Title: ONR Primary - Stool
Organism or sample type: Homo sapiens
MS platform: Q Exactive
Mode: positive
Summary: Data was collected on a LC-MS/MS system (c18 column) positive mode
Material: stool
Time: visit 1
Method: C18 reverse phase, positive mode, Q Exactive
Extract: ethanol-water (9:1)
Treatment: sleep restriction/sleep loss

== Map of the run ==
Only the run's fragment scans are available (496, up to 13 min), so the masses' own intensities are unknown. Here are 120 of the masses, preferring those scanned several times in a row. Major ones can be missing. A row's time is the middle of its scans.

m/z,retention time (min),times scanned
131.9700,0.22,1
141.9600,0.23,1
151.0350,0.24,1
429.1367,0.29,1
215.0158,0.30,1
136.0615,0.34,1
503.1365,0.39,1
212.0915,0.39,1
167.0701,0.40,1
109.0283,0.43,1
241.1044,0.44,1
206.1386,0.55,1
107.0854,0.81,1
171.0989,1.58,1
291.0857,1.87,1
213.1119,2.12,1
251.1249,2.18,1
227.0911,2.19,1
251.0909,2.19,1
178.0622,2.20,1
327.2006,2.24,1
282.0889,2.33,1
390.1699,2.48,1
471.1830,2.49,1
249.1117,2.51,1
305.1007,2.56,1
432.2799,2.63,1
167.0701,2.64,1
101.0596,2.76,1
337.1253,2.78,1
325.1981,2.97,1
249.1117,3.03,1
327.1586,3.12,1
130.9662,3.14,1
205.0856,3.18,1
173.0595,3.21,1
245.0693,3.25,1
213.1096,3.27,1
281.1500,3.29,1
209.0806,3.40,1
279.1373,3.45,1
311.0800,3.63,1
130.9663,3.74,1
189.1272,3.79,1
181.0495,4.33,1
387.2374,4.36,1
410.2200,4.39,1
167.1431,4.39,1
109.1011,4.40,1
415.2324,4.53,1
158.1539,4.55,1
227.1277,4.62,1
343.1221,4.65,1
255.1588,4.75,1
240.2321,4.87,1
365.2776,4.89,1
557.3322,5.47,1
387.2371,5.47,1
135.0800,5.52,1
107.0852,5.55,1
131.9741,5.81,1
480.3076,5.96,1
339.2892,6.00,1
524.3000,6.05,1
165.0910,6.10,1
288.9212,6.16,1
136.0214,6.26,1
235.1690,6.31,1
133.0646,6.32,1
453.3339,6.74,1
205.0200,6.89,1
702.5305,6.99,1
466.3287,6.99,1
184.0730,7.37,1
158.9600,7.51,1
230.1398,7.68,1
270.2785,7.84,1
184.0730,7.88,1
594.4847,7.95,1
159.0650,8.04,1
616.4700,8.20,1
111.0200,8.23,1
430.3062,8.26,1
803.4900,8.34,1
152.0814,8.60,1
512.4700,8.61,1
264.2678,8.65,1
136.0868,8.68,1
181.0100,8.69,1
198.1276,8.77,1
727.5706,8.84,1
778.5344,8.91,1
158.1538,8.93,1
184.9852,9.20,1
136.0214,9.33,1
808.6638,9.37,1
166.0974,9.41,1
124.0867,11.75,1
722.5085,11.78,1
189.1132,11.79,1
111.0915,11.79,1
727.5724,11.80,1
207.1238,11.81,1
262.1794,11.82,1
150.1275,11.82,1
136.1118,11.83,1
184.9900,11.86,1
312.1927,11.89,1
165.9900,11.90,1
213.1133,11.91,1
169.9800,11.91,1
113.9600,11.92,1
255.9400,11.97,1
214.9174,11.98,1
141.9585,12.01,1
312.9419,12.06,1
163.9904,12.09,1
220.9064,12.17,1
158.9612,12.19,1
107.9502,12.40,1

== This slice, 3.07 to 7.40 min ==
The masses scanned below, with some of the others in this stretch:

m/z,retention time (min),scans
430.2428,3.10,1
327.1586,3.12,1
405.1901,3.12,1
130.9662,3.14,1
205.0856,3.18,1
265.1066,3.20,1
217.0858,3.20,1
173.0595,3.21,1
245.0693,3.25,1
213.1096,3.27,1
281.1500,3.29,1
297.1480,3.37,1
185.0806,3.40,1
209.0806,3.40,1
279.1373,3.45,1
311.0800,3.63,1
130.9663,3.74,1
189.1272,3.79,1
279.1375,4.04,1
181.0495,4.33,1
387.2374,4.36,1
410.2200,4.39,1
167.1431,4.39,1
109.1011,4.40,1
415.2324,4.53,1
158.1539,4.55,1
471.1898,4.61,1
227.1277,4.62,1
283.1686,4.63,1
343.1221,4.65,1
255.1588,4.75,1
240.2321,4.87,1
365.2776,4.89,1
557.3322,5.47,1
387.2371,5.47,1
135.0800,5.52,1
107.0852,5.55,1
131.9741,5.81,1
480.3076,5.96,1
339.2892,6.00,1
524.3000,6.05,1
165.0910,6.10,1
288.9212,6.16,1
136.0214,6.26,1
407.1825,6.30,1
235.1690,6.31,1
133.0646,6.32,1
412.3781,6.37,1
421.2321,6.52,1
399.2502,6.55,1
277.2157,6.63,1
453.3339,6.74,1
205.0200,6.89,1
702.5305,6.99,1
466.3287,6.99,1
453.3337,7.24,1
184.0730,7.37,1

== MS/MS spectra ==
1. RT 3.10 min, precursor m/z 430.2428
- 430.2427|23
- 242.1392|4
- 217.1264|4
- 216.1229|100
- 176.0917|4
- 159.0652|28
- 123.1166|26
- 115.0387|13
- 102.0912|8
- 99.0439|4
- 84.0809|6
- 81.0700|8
Ion formula C21H36NO8+; adduct and structure open. (p = 0.99).
Assigned peaks: 81.0700 = C6H9+; 84.0809 = C5H10N+; 99.0439 = C5H7O2+; 102.0912 = C5H12NO+; 115.0387 = C5H7O3+; 123.1166 = C9H15+; 159.0652 = C7H11O4+; 216.1229 = C10H18NO4+; 430.2427 = C21H36NO8+ precursor

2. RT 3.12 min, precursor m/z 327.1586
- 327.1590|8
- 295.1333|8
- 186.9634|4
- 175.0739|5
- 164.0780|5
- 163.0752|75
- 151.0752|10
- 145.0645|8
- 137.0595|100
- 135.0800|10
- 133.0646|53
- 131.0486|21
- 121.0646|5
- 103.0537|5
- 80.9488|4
Ion formula C20H23O4+; adduct and structure open. (p = 1.00).
Assigned peaks: 103.0537 = C8H7+; 121.0646 = C8H9O+; 131.0486 = C9H7O+; 133.0646 = C9H9O+; 135.0800 = C9H11O+; 137.0595 = C8H9O2+; 145.0645 = C10H9O+; 151.0752 = C9H11O2+; 163.0752 = C10H11O2+; 295.1333 = C19H19O3+ (CH4O lost); 327.1590 = C20H23O4+ precursor

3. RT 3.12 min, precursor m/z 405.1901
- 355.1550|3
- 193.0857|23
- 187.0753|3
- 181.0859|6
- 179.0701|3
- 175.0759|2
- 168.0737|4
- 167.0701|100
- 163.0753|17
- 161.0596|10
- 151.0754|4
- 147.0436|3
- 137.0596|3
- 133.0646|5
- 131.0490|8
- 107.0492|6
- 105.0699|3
Ion formula C22H29O7+; adduct and structure open. (p = 1.00).
Assigned peaks: 107.0492 = C7H7O+; 131.0490 = C9H7O+; 133.0646 = C9H9O+; 161.0596 = C10H9O2+; 163.0753 = C10H11O2+; 167.0701 = C9H11O3+; 181.0859 = C10H13O3+; 193.0857 = C11H13O3+

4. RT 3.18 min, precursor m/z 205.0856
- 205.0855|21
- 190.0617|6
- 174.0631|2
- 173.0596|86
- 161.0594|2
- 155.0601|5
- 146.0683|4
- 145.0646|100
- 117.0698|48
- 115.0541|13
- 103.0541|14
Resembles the [M+H-H2O]+ spectrum of Sinapyl alcohol (COc1cc(C=CCO)cc(OC)c1O, m/z 193.0859); the precursor differs by +C. That gives C12H13O3+.
Assigned peaks: 103.0541 = C8H7+; 115.0541 = C9H7+ (C3H6O3 lost); 117.0698 = C9H9+ (C3H4O3 lost); 145.0646 = C10H9O+ (C2H4O2 lost); 161.0594 = C10H9O2+ (C2H4O lost); 173.0596 = C11H9O2+ (CH4O lost); 205.0855 = C12H13O3+ precursor

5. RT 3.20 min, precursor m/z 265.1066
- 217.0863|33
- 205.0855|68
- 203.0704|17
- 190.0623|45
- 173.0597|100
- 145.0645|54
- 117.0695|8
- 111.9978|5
Ion formula C14H17O5+; adduct and structure open. (p = 1.00).
Assigned peaks: 117.0695 = C9H9+; 145.0645 = C10H9O+; 173.0597 = C11H9O2+ (C3H8O3 lost); 190.0623 = C11H10O3+•; 203.0704 = C12H11O3+ (C2H6O2 lost); 205.0855 = C12H13O3+ (C2H4O2 lost); 217.0863 = C13H13O3+ (CH4O2 lost)

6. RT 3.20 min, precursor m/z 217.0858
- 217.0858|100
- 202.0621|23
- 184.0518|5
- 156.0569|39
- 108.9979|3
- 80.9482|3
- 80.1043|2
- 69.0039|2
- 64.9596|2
Ion formula C13H13O3+; adduct and structure open. (p = 1.00).
Assigned peaks: 156.0569 = C11H8O+•; 184.0518 = C12H8O2+•; 202.0621 = C12H10O3+•; 217.0858 = C13H13O3+ precursor
Ranked candidates for C13H12O3 [M+H]+: COc1ccc2ccccc(=O)c2c1OC (in silico): 0.14; not listed: 0.86

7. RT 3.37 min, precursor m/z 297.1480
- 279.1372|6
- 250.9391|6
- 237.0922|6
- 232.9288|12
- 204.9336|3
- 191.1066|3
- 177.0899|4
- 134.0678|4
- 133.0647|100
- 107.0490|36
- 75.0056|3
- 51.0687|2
Ion formula C19H21O3+; adduct and structure open. (p = 1.00).
Assigned peaks: 107.0490 = C7H7O+; 133.0647 = C9H9O+; 279.1372 = C19H19O2+ (H2O lost)

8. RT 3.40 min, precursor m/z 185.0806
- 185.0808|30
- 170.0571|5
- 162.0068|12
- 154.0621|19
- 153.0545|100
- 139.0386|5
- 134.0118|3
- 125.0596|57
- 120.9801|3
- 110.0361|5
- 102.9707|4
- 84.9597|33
[M+H]+, C9H12O4, COc1cc(O)cc(OC)c1OC, 3,4,5-Trimethoxyphenol [level 2].
Assigned peaks: 125.0596 = C7H9O2+ (C2H4O2 lost); 139.0386 = C7H7O3+ (C2H6O lost); 153.0545 = C8H9O3+ (CH4O lost); 154.0621 = C8H10O3+•; 185.0808 = C9H13O4+ precursor

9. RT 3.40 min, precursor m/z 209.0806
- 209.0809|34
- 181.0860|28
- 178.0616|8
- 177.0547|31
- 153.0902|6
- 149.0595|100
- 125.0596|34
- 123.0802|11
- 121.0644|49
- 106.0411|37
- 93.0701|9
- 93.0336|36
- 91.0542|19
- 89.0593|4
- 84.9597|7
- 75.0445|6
Ion formula C11H13O4+; adduct and structure open. (p = 1.00).
Assigned peaks: 75.0445 = C3H7O2+; 89.0593 = C4H9O2+; 91.0542 = C7H7+; 93.0336 = C6H5O+; 93.0701 = C7H9+; 106.0411 = C7H6O+•; 121.0644 = C8H9O+ (C3H4O3 lost); 123.0802 = C8H11O+ (C3H2O3 lost); 125.0596 = C7H9O2+ (C4H4O2 lost); 149.0595 = C9H9O2+ (C2H4O2 lost); 153.0902 = C9H13O2+ (C2O2 lost); 177.0547 = C10H9O3+ (CH4O lost); 181.0860 = C10H13O3+ (CO lost); 209.0809 = C11H13O4+ precursor

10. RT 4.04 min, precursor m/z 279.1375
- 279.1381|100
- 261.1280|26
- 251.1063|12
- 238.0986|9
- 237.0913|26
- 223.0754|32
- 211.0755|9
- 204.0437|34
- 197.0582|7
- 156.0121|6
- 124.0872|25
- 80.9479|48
C19H19O2+; most likely C19H18O2 as [M+H]+. No structure assigned.

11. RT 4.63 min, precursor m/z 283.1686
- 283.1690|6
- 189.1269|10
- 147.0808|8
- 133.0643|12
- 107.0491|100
Ion formula C19H23O2+; adduct and structure open. (p = 1.00).
Assigned peaks: 107.0491 = C7H7O+; 133.0643 = C9H9O+; 147.0808 = C10H11O+; 189.1269 = C13H17O+ (C6H6O lost); 283.1690 = C19H23O2+ precursor
Ranked candidates for C19H24O3 [M+H-H2O]+: Centrolobol, Oc1ccc(CCCCC(O)CCc2ccc(O)cc2)cc1: 0.10; not listed: 0.90

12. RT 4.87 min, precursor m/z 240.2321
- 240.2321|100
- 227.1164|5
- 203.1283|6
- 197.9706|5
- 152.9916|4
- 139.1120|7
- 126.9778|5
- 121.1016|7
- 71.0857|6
Ion formula probably C15H30NO+.

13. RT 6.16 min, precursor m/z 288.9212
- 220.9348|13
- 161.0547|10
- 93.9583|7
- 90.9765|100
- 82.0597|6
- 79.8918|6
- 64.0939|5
Reads as inorganic or metal-containing ion. (p = 0.65)

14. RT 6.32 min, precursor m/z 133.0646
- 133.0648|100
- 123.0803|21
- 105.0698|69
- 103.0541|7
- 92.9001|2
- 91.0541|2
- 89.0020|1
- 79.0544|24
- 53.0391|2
Ion formula C9H9O+; adduct and structure open. (p = 1.00). Likely class: Benzene and substituted derivatives.
Assigned peaks: 79.0544 = C6H7+ (C3H2O lost); 103.0541 = C8H7+ (CH2O lost); 105.0698 = C8H9+ (CO lost); 133.0648 = C9H9O+ precursor

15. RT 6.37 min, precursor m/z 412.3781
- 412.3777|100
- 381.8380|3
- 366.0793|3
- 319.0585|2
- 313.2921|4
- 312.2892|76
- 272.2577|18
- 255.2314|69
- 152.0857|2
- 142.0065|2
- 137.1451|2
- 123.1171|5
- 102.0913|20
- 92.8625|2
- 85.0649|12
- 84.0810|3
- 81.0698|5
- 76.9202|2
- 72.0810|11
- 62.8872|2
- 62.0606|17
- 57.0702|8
C25H50NO3+; most likely C25H49NO3 as [M+H]+. No structure assigned. (p = 0.88). Likely class: Fatty Acyls.
Assigned peaks: 57.0702 = C4H9+; 62.0606 = C2H8NO+; 72.0810 = C4H10N+; 81.0698 = C6H9+; 85.0649 = C5H9O+; 102.0913 = C5H12NO+; 123.1171 = C9H15+; 255.2314 = C16H31O2+; 272.2577 = C16H34NO2+; 312.2892 = C19H38NO2+; 412.3777 = C25H50NO3+ precursor
Ranked candidates for C25H49NO3 [M+H]+: CCCCCCCCCCCCCC(=O)OCCN1C(C)(C)CC(O)CC1(C)C (in silico): 0.18; not listed: 0.82

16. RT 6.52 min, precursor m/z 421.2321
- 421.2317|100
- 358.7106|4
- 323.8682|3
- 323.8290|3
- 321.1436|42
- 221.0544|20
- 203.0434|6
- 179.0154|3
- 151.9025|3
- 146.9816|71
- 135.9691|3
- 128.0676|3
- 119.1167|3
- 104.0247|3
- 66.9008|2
C18H39NaO7P+; most likely C18H39O7P as [M+Na]+. No structure assigned. (p = 0.98).
Assigned peaks: 146.9816 = C2H5NaO4P+; 203.0434 = C6H13NaO4P+; 221.0544 = C6H15NaO5P+; 321.1436 = C12H27NaO6P+; 421.2317 = C18H39NaO7P+ precursor
Ranked candidates for C18H39O7P [M+Na]+: Tri(butoxyethyl)phosphate, CCCCOCCOP(=O)(OCCOCCCC)OCCOCCCC: 0.17; not listed: 0.83

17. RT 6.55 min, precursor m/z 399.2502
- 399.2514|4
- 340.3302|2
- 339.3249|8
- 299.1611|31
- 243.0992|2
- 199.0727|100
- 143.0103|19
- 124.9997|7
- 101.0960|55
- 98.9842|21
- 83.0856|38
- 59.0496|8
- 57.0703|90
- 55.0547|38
Comes out with scan 16, and together they fit one molecule, C18H39O7P, as [M+Na]+ there and [M+H]+ here. C18H39O7P, seen as [M+H]+; assigned to Tri(butoxyethyl)phosphate, CCCCOCCOP(=O)(OCCOCCCC)OCCOCCCC. (p = 0.97).
Assigned peaks: 55.0547 = C4H7+; 57.0703 = C4H9+ (*CCCC); 59.0496 = C3H7O+; 83.0856 = C6H11+; 98.9842 = H4O4P+; 101.0960 = C6H13O+ (*CCOCCCC); 124.9997 = C2H6O4P+; 143.0103 = C2H8O5P+; 199.0727 = C6H16O5P+; 299.1611 = C12H28O6P+ (*OP(=O)(OCCOCCCC)OCCOCCCC); 399.2514 = C18H40O7P+ precursor
Ranked candidates for C18H39O7P [M+H]+: Tri(butoxyethyl)phosphate, CCCCOCCOP(=O)(OCCOCCCC)OCCOCCCC: 0.97; not listed: 0.03

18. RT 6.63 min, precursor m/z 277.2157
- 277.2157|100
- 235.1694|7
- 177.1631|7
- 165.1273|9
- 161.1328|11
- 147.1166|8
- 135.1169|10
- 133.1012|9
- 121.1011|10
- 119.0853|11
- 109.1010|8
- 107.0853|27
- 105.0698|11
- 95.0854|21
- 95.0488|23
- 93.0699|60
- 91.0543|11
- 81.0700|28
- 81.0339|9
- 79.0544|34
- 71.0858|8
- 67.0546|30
A weak lead: FA 18:3;O, C18H30O3, [M+H-H2O]+. (p = 0.69).
Assigned peaks: 67.0546 = C5H7+; 71.0858 = C5H11+; 79.0544 = C6H7+; 81.0339 = C5H5O+; 81.0700 = C6H9+; 91.0543 = C7H7+; 93.0699 = C7H9+; 95.0488 = C6H7O+; 95.0854 = C7H11+; 105.0698 = C8H9+; 107.0853 = C8H11+; 109.1010 = C8H13+; 119.0853 = C9H11+; 121.1011 = C9H13+; 133.1012 = C10H13+; 135.1169 = C10H15+; 147.1166 = C11H15+; 161.1328 = C12H17+; 165.1273 = C11H17O+; 177.1631 = C13H21+; 235.1694 = C15H23O2+ (C3H6 lost); 277.2157 = C18H29O2+ precursor

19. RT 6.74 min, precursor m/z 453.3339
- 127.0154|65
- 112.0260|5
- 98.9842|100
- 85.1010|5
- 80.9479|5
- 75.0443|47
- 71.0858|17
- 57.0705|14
Ion formula C23H50O6P+; adduct and structure open. (p = 0.95).
Assigned peaks: 57.0705 = C4H9+; 71.0858 = C5H11+; 75.0443 = C3H7O2+; 85.1010 = C6H13+; 98.9842 = H4O4P+; 127.0154 = C2H8O4P+

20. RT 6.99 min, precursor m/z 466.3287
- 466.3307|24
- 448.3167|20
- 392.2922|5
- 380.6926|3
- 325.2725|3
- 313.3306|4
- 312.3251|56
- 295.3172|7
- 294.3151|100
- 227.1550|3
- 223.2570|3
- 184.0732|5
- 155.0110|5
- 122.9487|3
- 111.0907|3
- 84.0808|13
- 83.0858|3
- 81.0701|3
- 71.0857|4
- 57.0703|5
C23H49NO6P+; most likely C23H48NO6P as [M+H]+. No structure assigned. (p = 0.95). Likely class: Glycerophospholipids.
Assigned peaks: 57.0703 = C4H9+; 71.0857 = C5H11+; 84.0808 = C5H10N+; 155.0110 = C3H8O5P+; 184.0732 = C5H15NO4P+; 294.3151 = C20H40N+; 312.3251 = C20H42NO+; 392.2922 = C20H43NO4P+ (C3H6O2 lost); 466.3307 = C23H49NO6P+ precursor

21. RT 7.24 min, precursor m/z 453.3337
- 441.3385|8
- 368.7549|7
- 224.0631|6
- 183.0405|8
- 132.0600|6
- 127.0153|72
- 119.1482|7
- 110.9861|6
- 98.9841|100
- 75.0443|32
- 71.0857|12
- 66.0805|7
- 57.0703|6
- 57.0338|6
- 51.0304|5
C23H50O6P+; most likely C23H49O6P as [M+H]+. No structure assigned. (p = 0.93).
Assigned peaks: 57.0338 = C3H5O+; 57.0703 = C4H9+; 71.0857 = C5H11+; 75.0443 = C3H7O2+; 98.9841 = H4O4P+; 127.0153 = C2H8O4P+
Ranked candidates for C23H49O6P [M+H]+: CCCCCCCCCCCCCCCCCCOCC(O)COP(=O)(O)OCC (in silico): 0.14; 2,3-dihydroxypropyl icosyl hydrogen phosphate, CCCCCCCCCCCCCCCCCCCCOP(=O)(O)OCC(O)CO: 0.04; not listed: 0.82

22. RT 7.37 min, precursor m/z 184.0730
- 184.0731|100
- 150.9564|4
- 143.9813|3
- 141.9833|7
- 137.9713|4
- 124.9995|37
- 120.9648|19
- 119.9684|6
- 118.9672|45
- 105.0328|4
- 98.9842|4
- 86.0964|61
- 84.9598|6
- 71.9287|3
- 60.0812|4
Tentatively Phosphocholine, C[N+](C)(C)CCOP(=O)([O-])O (C5H15NO4P, [M]+). (p = 0.62).
Assigned peaks: 60.0812 = C3H10N+; 86.0964 = C5H12N+ (H3PO4 lost); 98.9842 = H4O4P+ (C5H11N lost); 124.9995 = C2H6O4P+ (C3H9N lost); 184.0731 = C5H15NO4P+ precursor
Ranked candidates for C5H14NO4P [M]+: Phosphocholine, C[N+](C)(C)CCOP(=O)([O-])O: 0.62; not listed: 0.38

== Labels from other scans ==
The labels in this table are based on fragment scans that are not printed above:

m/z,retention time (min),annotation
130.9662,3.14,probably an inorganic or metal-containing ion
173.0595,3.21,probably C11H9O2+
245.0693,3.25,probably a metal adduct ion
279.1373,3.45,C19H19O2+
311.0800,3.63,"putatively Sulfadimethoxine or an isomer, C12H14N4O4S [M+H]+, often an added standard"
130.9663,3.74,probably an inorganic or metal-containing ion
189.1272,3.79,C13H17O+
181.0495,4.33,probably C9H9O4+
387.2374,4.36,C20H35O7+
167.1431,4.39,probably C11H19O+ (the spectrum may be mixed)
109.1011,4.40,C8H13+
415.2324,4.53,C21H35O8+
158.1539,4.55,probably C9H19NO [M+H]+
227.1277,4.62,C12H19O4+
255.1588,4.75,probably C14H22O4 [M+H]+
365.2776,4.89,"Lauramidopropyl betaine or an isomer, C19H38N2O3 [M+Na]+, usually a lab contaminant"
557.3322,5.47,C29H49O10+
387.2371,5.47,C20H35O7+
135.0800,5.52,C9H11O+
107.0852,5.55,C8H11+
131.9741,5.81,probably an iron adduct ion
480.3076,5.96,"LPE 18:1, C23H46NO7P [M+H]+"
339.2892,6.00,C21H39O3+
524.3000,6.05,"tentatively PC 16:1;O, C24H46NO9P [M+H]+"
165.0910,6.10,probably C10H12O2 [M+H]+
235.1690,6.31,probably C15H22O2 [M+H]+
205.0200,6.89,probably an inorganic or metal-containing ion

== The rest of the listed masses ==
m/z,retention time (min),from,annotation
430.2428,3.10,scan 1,C21H36NO8+
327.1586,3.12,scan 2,C20H23O4+
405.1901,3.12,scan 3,C22H29O7+
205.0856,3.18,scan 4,C12H13O3+
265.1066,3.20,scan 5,C14H17O5+
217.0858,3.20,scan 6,C13H13O3+
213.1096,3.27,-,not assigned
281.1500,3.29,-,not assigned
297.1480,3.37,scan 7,C19H21O3+
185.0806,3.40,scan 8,"putatively 3,4,5-Trimethoxyphenol, C9H12O4 [M+H]+"
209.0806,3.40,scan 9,C11H13O4+
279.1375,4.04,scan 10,probably C19H18O2 [M+H]+
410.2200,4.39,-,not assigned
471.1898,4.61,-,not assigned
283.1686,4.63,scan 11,C19H23O2+
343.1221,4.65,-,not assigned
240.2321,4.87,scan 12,tentatively C15H30NO+
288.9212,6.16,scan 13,probably an inorganic or metal-containing ion
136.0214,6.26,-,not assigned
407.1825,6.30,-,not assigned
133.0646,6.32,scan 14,C9H9O+
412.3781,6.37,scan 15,probably C25H49NO3 [M+H]+
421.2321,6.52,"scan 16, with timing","probably [M+Na]+ of the molecule that gives 399.2502 (Tri(butoxyethyl)phosphate), usually a lab contaminant"
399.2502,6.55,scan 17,"Tri(butoxyethyl)phosphate, C18H39O7P [M+H]+, usually a lab contaminant"
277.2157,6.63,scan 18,"tentatively FA 18:3;O, C18H30O3 [M+H-H2O]+"
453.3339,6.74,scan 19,C23H50O6P+
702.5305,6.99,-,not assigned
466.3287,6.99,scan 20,probably C23H48NO6P [M+H]+
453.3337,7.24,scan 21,probably C23H49O6P [M+H]+
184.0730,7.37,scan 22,"tentatively Phosphocholine, C5H15NO4P [M]+"

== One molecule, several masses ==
- At 6.55 min, 2 masses probably come from one molecule, Tri(butoxyethyl)phosphate (C18H39O7P), usually a lab contaminant: 399.2502 [M+H]+ and 421.2321 [M+Na]+.